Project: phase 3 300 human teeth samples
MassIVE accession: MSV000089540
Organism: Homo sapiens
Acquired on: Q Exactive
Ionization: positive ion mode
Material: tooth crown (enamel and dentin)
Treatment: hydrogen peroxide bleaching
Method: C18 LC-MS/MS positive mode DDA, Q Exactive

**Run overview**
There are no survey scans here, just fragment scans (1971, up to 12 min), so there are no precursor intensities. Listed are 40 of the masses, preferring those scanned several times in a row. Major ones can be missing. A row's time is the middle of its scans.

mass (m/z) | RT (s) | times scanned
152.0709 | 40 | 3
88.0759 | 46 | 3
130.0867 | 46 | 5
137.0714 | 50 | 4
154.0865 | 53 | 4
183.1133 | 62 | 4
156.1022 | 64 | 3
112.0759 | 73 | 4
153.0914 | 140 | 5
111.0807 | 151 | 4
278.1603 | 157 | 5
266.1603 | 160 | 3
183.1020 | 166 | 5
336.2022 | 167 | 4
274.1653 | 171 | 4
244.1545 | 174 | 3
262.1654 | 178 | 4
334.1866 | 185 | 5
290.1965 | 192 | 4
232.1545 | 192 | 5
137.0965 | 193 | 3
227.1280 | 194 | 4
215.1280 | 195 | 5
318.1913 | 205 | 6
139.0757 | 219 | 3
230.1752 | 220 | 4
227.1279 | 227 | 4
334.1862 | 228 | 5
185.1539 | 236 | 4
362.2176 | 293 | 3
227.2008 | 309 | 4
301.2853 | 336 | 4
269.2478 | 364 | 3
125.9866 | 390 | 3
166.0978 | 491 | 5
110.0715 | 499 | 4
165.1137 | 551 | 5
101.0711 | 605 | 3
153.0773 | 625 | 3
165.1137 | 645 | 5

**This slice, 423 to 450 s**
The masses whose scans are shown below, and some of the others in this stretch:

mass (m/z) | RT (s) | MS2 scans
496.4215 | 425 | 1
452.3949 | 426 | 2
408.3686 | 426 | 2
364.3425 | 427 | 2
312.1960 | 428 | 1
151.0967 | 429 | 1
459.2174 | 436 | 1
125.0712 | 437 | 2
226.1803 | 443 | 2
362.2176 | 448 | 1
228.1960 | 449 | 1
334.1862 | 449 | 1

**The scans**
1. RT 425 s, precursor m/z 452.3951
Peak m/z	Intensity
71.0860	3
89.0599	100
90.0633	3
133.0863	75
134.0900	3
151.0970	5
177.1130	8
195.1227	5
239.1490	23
Likely CCCCCCCCCCCCCCOCCOCCOCCOCCOCCO or a close isomer (C24H50O6, [M+NH4]+). Confidence 0.74. Class: Organooxygen compounds.
Fragment ions: 239.1490 = C10H23O6+ | 195.1227 = C8H19O5+ | 151.0970 = C6H15O4+

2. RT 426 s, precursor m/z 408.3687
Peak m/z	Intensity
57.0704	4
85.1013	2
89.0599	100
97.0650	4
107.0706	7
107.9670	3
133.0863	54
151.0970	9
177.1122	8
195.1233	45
Tentatively 2-[2-[2-(2-tetradecoxyethoxy)ethoxy]ethoxy]ethanol, CCCCCCCCCCCCCCOCCOCCOCCOCCO or a related isomer (C22H46O5, [M+NH4]+). Confidence 0.64. Class: Organooxygen compounds.
Fragment ions: 195.1233 = C8H19O5+ | 151.0970 = C6H15O4+ | 107.0706 = C4H11O3+

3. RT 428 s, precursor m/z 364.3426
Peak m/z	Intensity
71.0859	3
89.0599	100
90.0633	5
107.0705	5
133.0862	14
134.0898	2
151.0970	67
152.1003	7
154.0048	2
Tentatively 2-[2-(2-tetradecoxyethoxy)ethoxy]ethanol, CCCCCCCCCCCCCCOCCOCCOCCO or a related isomer (C20H42O4, [M+NH4]+). Confidence 0.59. Class: Organooxygen compounds.
Fragment ions: 151.0970 = C6H15O4+ | 107.0705 = C4H11O3+

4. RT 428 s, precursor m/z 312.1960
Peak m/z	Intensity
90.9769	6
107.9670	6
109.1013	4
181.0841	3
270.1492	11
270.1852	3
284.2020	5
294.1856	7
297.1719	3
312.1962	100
Ion C20H26NO2+, likely [M+H]+ of C20H25NO2; structure open. Confidence 0.86.
Ranked candidates for C20H25NO2 [M+H]+: CN(C)c1ccc(C=C2C(=O)C3CCC(C)(C2=O)C3(C)C)cc1, p=0.13 | CC1=CC(=O)C(C(C)C)=CC1=Nc1cc(C(C)C)c(O)cc1C, p=0.11 | something else, p=0.76
Fragment ions: 312.1962 = C20H26NO2+ (precursor) | 294.1856 = C20H24NO+ (loss of H2O) | 284.2020 = C19H26NO+ (loss of CO) | 270.1852 = C18H24NO+ (loss of C2H2O) | 270.1492 = C17H20NO2+ (loss of C3H6) | 109.1013 = C8H13+

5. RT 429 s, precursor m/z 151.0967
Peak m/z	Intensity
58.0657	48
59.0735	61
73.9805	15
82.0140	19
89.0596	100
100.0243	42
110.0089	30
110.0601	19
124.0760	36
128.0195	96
[M+H]+ of C6H14O4, probably Triethylene glycol, OCCOCCOCCO. Some main peaks are unassigned, so the spectrum may be mixed.

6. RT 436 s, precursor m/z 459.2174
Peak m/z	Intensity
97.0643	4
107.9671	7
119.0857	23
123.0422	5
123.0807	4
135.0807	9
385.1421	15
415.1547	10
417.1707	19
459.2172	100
Mass differences fit C3H6 to 417.1707. By mass alone: 135.0807 C9H11O+, 123.0807 C8H11O+, 119.0857 C9H11+. No formula scored well. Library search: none.

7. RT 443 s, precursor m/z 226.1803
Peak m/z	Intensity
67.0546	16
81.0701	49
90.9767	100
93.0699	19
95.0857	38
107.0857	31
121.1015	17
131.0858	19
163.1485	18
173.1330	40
Composition C13H24NO2+; not identified further. Confidence 1.00.
Fragment ions: 173.1330 = C13H17+ (loss of 2 H2O + NH3) | 163.1485 = C12H19+ (loss of CH5NO2) | 131.0858 = C10H11+ | 121.1015 = C9H13+ | 107.0857 = C8H11+ | 95.0857 = C7H11+ | 93.0699 = C7H9+ | 81.0701 = C6H9+ | 67.0546 = C5H7+

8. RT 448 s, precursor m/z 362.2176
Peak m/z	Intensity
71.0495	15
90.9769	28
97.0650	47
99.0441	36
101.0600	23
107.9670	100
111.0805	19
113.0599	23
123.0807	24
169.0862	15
Best ion formula, uncertain: C17H32NO7+. Confidence 0.67.
Fragment ions: 169.0862 = C9H13O3+ | 123.0807 = C8H11O+ | 113.0599 = C6H9O2+ | 111.0805 = C7H11O+ | 101.0600 = C5H9O2+ | 99.0441 = C5H7O2+ | 97.0650 = C6H9O+ | 71.0495 = C4H7O+

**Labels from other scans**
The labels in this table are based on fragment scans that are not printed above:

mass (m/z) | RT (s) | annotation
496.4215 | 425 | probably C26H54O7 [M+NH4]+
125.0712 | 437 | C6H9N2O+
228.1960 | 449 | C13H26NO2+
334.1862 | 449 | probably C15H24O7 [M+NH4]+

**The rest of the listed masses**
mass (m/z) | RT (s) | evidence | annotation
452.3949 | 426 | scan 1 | likely CCCCCCCCCCCCCCOCCOCCOCCOCCOCCO or an isomer, C24H50O6 [M+NH4]+, usually a lab contaminant
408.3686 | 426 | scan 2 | tentatively 2-[2-[2-(2-tetradecoxyethoxy)ethoxy]ethoxy]ethanol or an isomer, C22H46O5 [M+NH4]+, usually a lab contaminant
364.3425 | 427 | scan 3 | tentatively 2-[2-(2-tetradecoxyethoxy)ethoxy]ethanol or an isomer, C20H42O4 [M+NH4]+, usually a lab contaminant
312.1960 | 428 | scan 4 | probably C20H25NO2 [M+H]+
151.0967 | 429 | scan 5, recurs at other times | likely Triethylene glycol, C6H14O4 [M+H]+ (the spectrum may be mixed), usually a lab contaminant (perhaps background, or a peak's tail)
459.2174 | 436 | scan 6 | unknown
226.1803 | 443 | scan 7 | C13H24NO2+
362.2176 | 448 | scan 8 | tentatively C17H32NO7+